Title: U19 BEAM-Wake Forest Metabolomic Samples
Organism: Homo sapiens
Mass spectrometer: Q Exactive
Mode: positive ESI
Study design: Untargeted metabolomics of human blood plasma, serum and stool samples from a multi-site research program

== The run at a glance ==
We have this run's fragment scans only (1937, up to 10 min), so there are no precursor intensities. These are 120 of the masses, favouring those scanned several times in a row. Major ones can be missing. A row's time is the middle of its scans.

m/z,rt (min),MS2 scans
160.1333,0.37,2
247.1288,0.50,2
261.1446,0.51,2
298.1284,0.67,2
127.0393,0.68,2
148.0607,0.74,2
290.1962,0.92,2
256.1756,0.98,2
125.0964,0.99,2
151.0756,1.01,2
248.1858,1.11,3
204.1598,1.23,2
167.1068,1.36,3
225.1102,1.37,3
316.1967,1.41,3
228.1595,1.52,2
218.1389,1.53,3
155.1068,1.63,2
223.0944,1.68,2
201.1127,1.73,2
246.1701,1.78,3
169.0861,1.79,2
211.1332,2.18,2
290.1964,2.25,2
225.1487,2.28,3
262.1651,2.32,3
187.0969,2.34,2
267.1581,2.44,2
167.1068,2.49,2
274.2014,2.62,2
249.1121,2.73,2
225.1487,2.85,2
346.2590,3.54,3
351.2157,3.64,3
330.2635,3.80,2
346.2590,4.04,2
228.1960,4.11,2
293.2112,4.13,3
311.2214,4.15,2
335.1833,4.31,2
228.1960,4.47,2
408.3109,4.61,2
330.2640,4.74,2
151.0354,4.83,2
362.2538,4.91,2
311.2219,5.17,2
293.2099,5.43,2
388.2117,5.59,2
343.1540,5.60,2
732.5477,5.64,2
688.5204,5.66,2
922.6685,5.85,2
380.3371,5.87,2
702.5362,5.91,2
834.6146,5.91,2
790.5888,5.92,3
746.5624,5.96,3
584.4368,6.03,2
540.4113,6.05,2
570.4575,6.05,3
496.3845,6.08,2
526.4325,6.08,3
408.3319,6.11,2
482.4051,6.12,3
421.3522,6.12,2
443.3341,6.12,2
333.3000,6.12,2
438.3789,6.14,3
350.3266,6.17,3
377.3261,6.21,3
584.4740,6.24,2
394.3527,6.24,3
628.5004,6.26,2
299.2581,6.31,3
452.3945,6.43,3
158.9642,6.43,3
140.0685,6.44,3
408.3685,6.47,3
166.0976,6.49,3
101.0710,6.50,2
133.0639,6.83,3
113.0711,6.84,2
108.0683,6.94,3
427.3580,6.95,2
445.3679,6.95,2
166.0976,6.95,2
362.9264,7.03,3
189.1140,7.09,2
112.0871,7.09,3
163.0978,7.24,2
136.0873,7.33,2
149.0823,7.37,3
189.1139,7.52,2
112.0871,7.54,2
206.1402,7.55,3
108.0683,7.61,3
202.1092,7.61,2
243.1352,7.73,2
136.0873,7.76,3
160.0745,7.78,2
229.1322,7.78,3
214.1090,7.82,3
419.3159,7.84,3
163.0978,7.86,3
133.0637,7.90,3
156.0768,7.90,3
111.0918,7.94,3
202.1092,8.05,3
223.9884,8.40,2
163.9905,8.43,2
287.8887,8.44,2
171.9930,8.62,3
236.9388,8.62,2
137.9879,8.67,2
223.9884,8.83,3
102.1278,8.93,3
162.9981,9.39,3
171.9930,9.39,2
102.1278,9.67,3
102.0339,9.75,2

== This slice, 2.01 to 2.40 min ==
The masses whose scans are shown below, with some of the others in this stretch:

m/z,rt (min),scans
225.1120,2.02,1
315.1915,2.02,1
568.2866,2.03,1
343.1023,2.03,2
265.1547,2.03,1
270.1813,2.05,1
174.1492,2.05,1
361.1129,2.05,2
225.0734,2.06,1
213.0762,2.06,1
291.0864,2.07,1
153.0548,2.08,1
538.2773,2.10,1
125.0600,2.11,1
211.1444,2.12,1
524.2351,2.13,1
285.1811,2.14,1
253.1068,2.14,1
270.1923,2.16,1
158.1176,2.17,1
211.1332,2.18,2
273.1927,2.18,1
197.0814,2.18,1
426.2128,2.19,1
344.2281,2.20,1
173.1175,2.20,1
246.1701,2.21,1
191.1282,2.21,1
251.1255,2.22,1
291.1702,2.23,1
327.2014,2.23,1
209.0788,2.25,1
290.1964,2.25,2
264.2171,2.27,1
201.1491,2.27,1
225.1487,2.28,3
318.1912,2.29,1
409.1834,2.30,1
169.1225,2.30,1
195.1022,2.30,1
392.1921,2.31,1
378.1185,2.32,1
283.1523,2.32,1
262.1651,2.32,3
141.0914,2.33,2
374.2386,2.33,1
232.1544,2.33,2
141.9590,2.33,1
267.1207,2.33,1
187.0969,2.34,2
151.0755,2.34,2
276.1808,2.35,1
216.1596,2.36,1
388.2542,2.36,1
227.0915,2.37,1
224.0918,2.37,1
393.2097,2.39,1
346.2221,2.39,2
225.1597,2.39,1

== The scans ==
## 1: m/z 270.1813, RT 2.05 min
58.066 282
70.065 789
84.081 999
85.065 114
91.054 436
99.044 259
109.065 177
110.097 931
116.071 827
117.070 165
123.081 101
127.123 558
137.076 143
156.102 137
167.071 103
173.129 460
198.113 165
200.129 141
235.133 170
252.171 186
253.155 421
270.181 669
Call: Likely formula C13H23N3O3 ([M+H]+, ion C13H24N3O3+). Confidence 0.94. Class: Carboxylic acids and derivatives.
Peak formulas, by exact mass:
  270.181: precursor
  253.155: C13H21N2O3+
  252.171: C13H22N3O2+
  200.129: C10H18NO3+
  198.113: C10H16NO3+
  173.129: C8H17N2O2+
  167.071: C9H11O3+
  156.102: C8H14NO2+
  127.123: C7H15N2+
  123.081: C8H11O+
  117.070: C9H9+
  116.071: C5H10NO2+
  110.097: C7H12N+
  109.065: C7H9O+
  99.044: C5H7O2+
  91.054: C7H7+
  85.065: C5H9O+
  84.081: C5H10N+
  70.065: C4H8N+
  58.066: C3H8N+

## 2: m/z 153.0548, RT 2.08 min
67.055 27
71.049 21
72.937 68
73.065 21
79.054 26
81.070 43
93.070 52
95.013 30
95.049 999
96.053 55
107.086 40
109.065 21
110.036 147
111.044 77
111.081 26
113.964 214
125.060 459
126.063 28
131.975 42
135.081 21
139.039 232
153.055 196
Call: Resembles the [M+H]+ spectrum of 3,4-Dimethoxy-5-hydroxybenzaldehyde (COc1cc(C=O)cc(O)c1OC, m/z 183.0652); the precursor differs by -CH2O. Formula C8H8O3, [M+H]+. The scaffold is a hypothesis.
Peak formulas, by exact mass:
  153.055: precursor
  125.060: C7H9O2+
  111.044: C6H7O2+
  110.036: C6H6O2+•
  95.049: C6H7O+
  95.013: C5H3O2+
  67.055: C5H7+

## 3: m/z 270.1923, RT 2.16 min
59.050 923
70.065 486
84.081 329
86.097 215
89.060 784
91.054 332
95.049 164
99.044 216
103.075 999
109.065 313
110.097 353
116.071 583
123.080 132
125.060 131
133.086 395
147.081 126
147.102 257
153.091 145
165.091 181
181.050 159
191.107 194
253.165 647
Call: Neutral losses: NH3 to 253.165. Fragments with one fitting formula: 110.097 C7H12N+, 91.054 C7H7+, 86.097 C5H12N+, 84.081 C5H10N+, 70.065 C4H8N+, 59.050 C3H7O+. No confident formula. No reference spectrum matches.

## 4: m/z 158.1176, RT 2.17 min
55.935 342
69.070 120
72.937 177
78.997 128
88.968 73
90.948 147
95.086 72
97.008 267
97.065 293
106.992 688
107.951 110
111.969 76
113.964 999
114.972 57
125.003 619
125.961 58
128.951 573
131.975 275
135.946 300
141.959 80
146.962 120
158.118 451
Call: Ion formula C8H16NO2+; adduct and structure open. Much of the strong signal is not assigned to this ion.

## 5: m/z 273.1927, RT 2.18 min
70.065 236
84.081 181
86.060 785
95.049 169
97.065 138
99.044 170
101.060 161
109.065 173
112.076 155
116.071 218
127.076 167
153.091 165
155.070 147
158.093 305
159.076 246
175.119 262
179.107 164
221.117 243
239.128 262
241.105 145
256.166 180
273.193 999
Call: Likely formula C12H24N4O3 ([M+H]+, ion C12H25N4O3+). Confidence 0.82. Class: Carboxylic acids and derivatives. A better scan would help confirm this.
Candidates for C12H24N4O3 [M+H]+, with the chance of each:
  Arg-C6:0, CCCCCC(=O)NC(CCCNC(=N)N)C(=O)O (in silico), p=0.13
  other, p=0.87
Peak formulas, by exact mass:
  273.193: precursor
  256.166: C12H22N3O3+
  175.119: C6H15N4O2+
  159.076: C6H11N2O3+
  158.093: C6H12N3O2+
  155.070: C8H11O3+
  153.091: C9H13O2+
  127.076: C7H11O2+
  116.071: C5H10NO2+
  112.076: C6H10NO+
  109.065: C7H9O+
  101.060: C5H9O2+
  99.044: C5H7O2+
  97.065: C6H9O+
  95.049: C6H7O+
  86.060: C4H8NO+
  84.081: C5H10N+
  70.065: C4H8N+

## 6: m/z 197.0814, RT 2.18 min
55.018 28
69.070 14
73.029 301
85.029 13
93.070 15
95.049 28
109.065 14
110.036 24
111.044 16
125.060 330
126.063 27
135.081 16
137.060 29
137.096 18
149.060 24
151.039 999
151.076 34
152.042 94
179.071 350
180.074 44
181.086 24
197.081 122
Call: Tentatively beta-Hydroxypropiovanillone, COc1cc(C(=O)CCO)ccc1O (C10H12O4, [M+H]+). Confidence 0.57. Class: Organooxygen compounds.
Candidates for C10H12O4 [M+H]+, with the chance of each:
  beta-Hydroxypropiovanillone, COc1cc(C(=O)CCO)ccc1O, p=0.57
  3-hydroxy-1-(3-hydroxy-4-methoxyphenyl)propan-1-one, COc1ccc(C(=O)CCO)cc1O, p=0.03
  other, p=0.40
Peak formulas, by exact mass:
  197.081: precursor
  179.071: C10H11O3+
  151.039: C8H7O3+
  125.060: C7H9O2+
  73.029: C3H5O2+

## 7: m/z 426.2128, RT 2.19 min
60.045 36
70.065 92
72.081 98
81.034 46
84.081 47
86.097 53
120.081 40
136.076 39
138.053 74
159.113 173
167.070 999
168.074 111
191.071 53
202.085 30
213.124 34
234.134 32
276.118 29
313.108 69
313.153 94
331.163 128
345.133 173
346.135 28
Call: Likely formula C21H28O8 ([M+NH4]+, ion C21H32NO8+). Confidence 0.87.
Peak formulas, by exact mass:
  345.133: C19H21O6+
  331.163: C15H25NO7+•
  313.108: C18H17O5+
  191.071: C11H11O3+
  167.070: C9H11O3+
  81.034: C5H5O+

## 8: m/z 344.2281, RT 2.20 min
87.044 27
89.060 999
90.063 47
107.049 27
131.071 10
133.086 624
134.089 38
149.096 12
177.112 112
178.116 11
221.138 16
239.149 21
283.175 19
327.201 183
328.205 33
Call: heptaethylene glycol, OCCOCCOCCOCCOCCOCCOCCO or a close isomer (C14H30O8, [M+NH4]+). Confidence 0.98. Class: Organooxygen compounds.
Candidates for C14H30O8 [M+NH4]+, with the chance of each:
  heptaethylene glycol, OCCOCCOCCOCCOCCOCCOCCO, p=0.48
  other, p=0.52
Peak formulas, by exact mass:
  327.201: C14H31O8+
  177.112: C8H17O4+
  133.086: C6H13O3+
  89.060: C4H9O2+

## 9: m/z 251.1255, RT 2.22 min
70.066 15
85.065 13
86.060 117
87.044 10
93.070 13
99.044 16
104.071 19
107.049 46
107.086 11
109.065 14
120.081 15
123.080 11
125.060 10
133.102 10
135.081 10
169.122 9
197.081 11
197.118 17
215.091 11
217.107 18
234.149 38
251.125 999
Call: Fragments with one fitting formula: 169.122 C10H17O2+, 125.060 C7H9O2+, 123.080 C8H11O+, 120.081 C8H10N+, 109.065 C7H9O+, 107.086 C8H11+, 104.071 C4H10NO2+, 99.044 C5H7O2+, 93.070 C7H9+, 87.044 C4H7O2+, 86.060 C4H8NO+, 85.065 C5H9O+, 70.066 C4H8N+. No confident formula. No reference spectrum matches.

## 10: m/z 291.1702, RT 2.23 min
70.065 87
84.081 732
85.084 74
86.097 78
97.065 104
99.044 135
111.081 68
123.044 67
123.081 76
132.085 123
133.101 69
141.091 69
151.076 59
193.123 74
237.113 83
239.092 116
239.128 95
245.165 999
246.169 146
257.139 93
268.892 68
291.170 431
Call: Likely formula C16H22N2O3 ([M+H]+, ion C16H23N2O3+). Confidence 0.83.
Peak formulas, by exact mass:
  291.170: precursor
  245.165: C15H21N2O+
  193.123: C12H17O2+
  151.076: C9H11O2+
  141.091: C8H13O2+
  133.101: C10H13+
  123.081: C8H11O+
  123.044: C7H7O2+
  111.081: C7H11O+
  99.044: C5H7O2+
  97.065: C6H9O+
  86.097: C5H12N+
  84.081: C5H10N+
  70.065: C4H8N+

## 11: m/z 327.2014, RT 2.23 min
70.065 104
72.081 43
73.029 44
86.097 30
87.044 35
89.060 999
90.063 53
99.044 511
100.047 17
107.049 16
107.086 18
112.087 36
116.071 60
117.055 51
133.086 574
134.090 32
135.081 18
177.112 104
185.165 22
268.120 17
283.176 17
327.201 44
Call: Comes out with scan 8, and the two masses fit one molecule, C14H30O8, as [M+NH4]+ there and [M+H]+ here. From this scan alone: Fragments with one fitting formula: 133.086 C6H13O3+, 117.055 C5H9O3+, 116.071 C5H10NO2+, 99.044 C5H7O2+, 89.060 C4H9O2+, 70.065 C4H8N+. No confident formula. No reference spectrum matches.

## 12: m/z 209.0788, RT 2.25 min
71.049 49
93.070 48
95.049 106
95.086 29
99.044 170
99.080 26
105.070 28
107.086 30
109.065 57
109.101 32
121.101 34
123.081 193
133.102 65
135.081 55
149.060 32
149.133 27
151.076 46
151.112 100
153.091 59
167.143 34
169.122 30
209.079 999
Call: Fragments with one fitting formula: 153.091 C9H13O2+, 123.081 C8H11O+, 109.101 C8H13+, 109.065 C7H9O+, 107.086 C8H11+, 99.080 C6H11O+, 99.044 C5H7O2+, 95.086 C7H11+, 95.049 C6H7O+, 93.070 C7H9+, 71.049 C4H7O+. No confident formula. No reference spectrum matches.

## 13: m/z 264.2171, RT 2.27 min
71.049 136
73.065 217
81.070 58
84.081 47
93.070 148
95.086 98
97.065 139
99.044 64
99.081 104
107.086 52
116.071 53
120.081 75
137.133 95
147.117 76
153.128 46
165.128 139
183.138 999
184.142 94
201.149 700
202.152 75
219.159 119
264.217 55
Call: Likely formula C13H26O4 ([M+NH4]+, ion C13H30NO4+). Confidence 0.75.
Peak formulas, by exact mass:
  264.217: precursor
  219.159: C11H23O4+
  201.149: C11H21O3+
  183.138: C11H19O2+
  165.128: C11H17O+
  153.128: C10H17O+
  147.117: C11H15+
  137.133: C10H17+
  107.086: C8H11+
  99.081: C6H11O+
  99.044: C5H7O2+
  97.065: C6H9O+
  95.086: C7H11+
  93.070: C7H9+
  81.070: C6H9+
  73.065: C4H9O+
  71.049: C4H7O+

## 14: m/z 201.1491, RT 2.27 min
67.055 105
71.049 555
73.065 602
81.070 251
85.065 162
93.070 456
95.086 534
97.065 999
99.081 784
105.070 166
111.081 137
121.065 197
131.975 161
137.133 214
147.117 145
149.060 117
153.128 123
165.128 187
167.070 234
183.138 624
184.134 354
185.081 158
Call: Likely formula C11H20O3 ([M+H]+, ion C11H21O3+). Confidence 0.84.
Peak formulas, by exact mass:
  183.138: C11H19O2+
  165.128: C11H17O+
  153.128: C10H17O+
  147.117: C11H15+
  137.133: C10H17+
  121.065: C8H9O+
  111.081: C7H11O+
  105.070: C8H9+
  99.081: C6H11O+
  97.065: C6H9O+
  95.086: C7H11+
  93.070: C7H9+
  85.065: C5H9O+
  81.070: C6H9+
  73.065: C4H9O+
  71.049: C4H7O+
  67.055: C5H7+

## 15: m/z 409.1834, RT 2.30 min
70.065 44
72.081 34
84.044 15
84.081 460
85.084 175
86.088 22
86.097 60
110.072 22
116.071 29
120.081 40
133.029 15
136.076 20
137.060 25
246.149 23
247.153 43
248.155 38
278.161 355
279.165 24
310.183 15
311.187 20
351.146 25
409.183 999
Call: Fragments with one fitting formula: 137.060 C8H9O2+, 120.081 C8H10N+, 116.071 C5H10NO2+, 86.097 C5H12N+, 84.081 C5H10N+, 72.081 C4H10N+, 70.065 C4H8N+. No confident formula. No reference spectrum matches.

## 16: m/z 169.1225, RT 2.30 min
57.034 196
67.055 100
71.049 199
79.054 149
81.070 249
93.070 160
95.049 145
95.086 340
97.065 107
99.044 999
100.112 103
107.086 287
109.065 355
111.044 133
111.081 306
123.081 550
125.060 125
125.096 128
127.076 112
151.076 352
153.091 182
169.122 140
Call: Ion formula C10H17O2+; adduct and structure open. Confidence 1.00.
Peak formulas, by exact mass:
  169.122: precursor
  153.091: C9H13O2+
  127.076: C7H11O2+
  125.096: C8H13O+
  125.060: C7H9O2+
  123.081: C8H11O+
  111.081: C7H11O+
  111.044: C6H7O2+
  109.065: C7H9O+
  107.086: C8H11+
  99.044: C5H7O2+
  97.065: C6H9O+
  95.086: C7H11+
  95.049: C6H7O+
  93.070: C7H9+
  81.070: C6H9+
  79.054: C6H7+
  71.049: C4H7O+
  67.055: C5H7+
  57.034: C3H5O+

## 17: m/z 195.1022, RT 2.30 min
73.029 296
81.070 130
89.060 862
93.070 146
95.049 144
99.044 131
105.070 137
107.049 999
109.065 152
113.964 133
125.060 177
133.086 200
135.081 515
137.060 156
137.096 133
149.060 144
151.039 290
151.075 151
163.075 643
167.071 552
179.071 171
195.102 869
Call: Likely formula C11H14O3 ([M+H]+, ion C11H15O3+). Confidence 0.80.
Peak formulas, by exact mass:
  195.102: precursor
  179.071: C10H11O3+
  167.071: C9H11O3+
  163.075: C10H11O2+
  151.075: C9H11O2+
  151.039: C8H7O3+
  149.060: C9H9O2+
  137.096: C9H13O+
  137.060: C8H9O2+
  135.081: C9H11O+
  125.060: C7H9O2+
  109.065: C7H9O+
  107.049: C7H7O+
  105.070: C8H9+
  99.044: C5H7O2+
  95.049: C6H7O+
  93.070: C7H9+
  81.070: C6H9+
  73.029: C3H5O2+

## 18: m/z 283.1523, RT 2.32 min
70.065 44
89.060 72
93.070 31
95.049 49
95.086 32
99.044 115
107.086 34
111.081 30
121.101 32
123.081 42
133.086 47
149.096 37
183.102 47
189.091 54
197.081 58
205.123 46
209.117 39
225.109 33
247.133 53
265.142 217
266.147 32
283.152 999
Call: Neutral losses: H2O to 265.142. Fragments with one fitting formula: 149.096 C10H13O+, 133.086 C6H13O3+, 123.081 C8H11O+, 121.101 C9H13+, 111.081 C7H11O+, 107.086 C8H11+, 99.044 C5H7O2+, 95.086 C7H11+, 95.049 C6H7O+, 93.070 C7H9+, 89.060 C4H9O2+, 70.065 C4H8N+. No confident formula. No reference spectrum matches.

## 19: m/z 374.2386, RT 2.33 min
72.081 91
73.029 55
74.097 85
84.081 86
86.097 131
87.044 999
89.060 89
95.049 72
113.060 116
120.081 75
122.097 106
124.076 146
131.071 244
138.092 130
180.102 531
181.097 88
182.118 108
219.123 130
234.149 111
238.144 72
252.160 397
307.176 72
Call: Ion formula probably C15H36NO9+. This spectrum alone may not be enough to confirm it. Confidence 0.58.
Peak formulas, by exact mass:
  307.176: C14H27O7+
  182.118: C10H16NO2+
  180.102: C10H14NO2+
  131.071: C6H11O3+
  113.060: C6H9O2+
  95.049: C6H7O+
  89.060: C4H9O2+
  87.044: C4H7O2+
  73.029: C3H5O2+

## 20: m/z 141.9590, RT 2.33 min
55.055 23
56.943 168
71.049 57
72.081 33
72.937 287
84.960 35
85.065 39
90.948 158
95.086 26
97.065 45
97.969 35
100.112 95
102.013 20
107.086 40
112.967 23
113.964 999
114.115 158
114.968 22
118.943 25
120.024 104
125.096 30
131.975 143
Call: Reads as inorganic or metal-containing ion. Confidence 0.80.

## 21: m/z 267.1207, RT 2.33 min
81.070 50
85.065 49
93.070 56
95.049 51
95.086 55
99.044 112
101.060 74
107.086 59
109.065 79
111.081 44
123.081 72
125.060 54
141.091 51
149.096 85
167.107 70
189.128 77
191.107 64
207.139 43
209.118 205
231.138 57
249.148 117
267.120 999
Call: Fragments with one fitting formula: 167.107 C10H15O2+, 141.091 C8H13O2+, 125.060 C7H9O2+, 123.081 C8H11O+, 111.081 C7H11O+, 109.065 C7H9O+, 107.086 C8H11+, 101.060 C5H9O2+, 99.044 C5H7O2+, 95.086 C7H11+, 95.049 C6H7O+, 93.070 C7H9+, 85.065 C5H9O+, 81.070 C6H9+. No confident formula. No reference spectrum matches.

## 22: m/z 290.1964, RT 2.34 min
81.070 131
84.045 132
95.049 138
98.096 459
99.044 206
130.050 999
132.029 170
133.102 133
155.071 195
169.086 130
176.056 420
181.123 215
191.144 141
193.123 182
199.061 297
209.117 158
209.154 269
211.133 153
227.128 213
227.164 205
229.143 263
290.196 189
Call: Ion formula probably C14H28NO5+. A better scan would help confirm this. Confidence 0.78.
Peak formulas, by exact mass:
  290.196: precursor
  229.143: C12H21O4+
  227.164: C13H23O3+
  227.128: C12H19O4+
  211.133: C12H19O3+
  209.154: C13H21O2+
  209.117: C12H17O3+
  193.123: C12H17O2+
  191.144: C13H19O+
  181.123: C11H17O2+
  176.056: C6H10NO5+
  155.071: C8H11O3+
  133.102: C10H13+
  132.029: C4H6NO4+
  130.050: C5H8NO3+
  99.044: C5H7O2+
  98.096: C6H12N+
  95.049: C6H7O+
  84.045: C4H6NO+
  81.070: C6H9+

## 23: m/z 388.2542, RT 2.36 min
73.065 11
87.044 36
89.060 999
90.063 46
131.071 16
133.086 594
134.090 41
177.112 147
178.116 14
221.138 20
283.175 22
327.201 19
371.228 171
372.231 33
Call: [M+NH4]+ of C16H34O9, probably Octaethylene glycol, OCCOCCOCCOCCOCCOCCOCCOCCO. Confidence 0.75.
Candidates for C16H34O9 [M+NH4]+, with the chance of each:
  Octaethylene glycol, OCCOCCOCCOCCOCCOCCOCCOCCO, p=0.75
  other, p=0.25
Peak formulas, by exact mass:
  371.228: C16H35O9+
  177.112: C8H17O4+
  133.086: C6H13O3+
  89.060: C4H9O2+

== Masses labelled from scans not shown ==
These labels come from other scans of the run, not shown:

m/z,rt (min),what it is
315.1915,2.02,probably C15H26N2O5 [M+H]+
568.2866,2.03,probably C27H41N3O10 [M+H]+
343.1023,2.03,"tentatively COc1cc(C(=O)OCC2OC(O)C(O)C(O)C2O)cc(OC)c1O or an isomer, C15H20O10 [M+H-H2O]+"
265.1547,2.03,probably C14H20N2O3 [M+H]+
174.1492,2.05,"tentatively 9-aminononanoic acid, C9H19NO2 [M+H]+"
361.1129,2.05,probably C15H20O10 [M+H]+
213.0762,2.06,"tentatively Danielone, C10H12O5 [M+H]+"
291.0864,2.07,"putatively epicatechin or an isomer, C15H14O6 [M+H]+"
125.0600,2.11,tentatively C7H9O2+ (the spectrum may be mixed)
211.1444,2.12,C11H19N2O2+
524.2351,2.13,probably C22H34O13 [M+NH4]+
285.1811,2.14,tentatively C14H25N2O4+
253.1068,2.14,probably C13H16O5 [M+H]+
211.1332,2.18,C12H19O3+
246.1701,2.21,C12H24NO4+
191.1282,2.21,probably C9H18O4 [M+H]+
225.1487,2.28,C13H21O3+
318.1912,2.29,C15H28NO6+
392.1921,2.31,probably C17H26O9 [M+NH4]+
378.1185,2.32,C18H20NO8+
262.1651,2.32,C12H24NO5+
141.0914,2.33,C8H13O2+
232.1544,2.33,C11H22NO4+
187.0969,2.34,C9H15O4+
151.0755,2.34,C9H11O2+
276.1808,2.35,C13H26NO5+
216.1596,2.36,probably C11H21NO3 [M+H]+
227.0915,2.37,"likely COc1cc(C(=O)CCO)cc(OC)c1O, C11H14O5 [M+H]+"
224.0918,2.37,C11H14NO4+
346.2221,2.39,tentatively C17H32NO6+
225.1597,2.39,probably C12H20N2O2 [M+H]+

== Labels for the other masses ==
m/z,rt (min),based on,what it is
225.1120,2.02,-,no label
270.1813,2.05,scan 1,probably C13H23N3O3 [M+H]+
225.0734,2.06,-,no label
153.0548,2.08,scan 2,probably C8H8O3 [M+H]+
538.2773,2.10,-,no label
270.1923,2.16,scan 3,no label
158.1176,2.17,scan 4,probably C8H16NO2+ (the spectrum may be mixed)
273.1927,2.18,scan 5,probably C12H24N4O3 [M+H]+
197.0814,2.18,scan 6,"tentatively beta-Hydroxypropiovanillone, C10H12O4 [M+H]+"
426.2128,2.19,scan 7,probably C21H28O8 [M+NH4]+
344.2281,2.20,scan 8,"heptaethylene glycol or an isomer, C14H30O8 [M+NH4]+, usually a lab contaminant"
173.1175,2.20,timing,probably [M+H-H2O]+ of the molecule that gives 191.1282 (C9H18O4)
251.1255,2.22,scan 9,no label
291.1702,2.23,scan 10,probably C16H22N2O3 [M+H]+
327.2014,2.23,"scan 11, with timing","probably [M+H]+ of the molecule that gives 344.2281 (heptaethylene glycol or an isomer), usually a lab contaminant"
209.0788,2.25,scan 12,no label
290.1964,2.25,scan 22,tentatively C14H28NO5+
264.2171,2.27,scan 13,probably C13H26O4 [M+NH4]+
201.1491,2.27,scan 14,probably C11H20O3 [M+H]+
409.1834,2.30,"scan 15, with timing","probably [M+K]+ of the molecule that gives 388.2542 (likely Octaethylene glycol), usually a lab contaminant"
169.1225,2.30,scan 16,C10H17O2+
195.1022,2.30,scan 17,probably C11H14O3 [M+H]+
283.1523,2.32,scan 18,no label
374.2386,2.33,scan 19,tentatively C15H36NO9+
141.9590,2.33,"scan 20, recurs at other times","probably an inorganic or metal-containing ion (perhaps background, or a peak's tail)"
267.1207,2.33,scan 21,no label
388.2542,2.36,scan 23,"likely Octaethylene glycol, C16H34O9 [M+NH4]+, usually a lab contaminant"
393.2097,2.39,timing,"probably [M+Na]+ of the molecule that gives 388.2542 (likely Octaethylene glycol), usually a lab contaminant"

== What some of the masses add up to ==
- At 2.20 min, 2 masses probably come from one molecule, heptaethylene glycol or an isomer (C14H30O8), usually a lab contaminant: 344.2281 [M+NH4]+ and 327.2014 [M+H]+.
- At 2.21 min, 2 masses probably come from one molecule, C9H18O4: 191.1282 [M+H]+ and 173.1175 [M+H-H2O]+.
- At 2.36 min, 3 masses probably come from one molecule, likely Octaethylene glycol (C16H34O9), usually a lab contaminant: 388.2542 [M+NH4]+, 393.2097 [M+Na]+ and 409.1834 [M+K]+.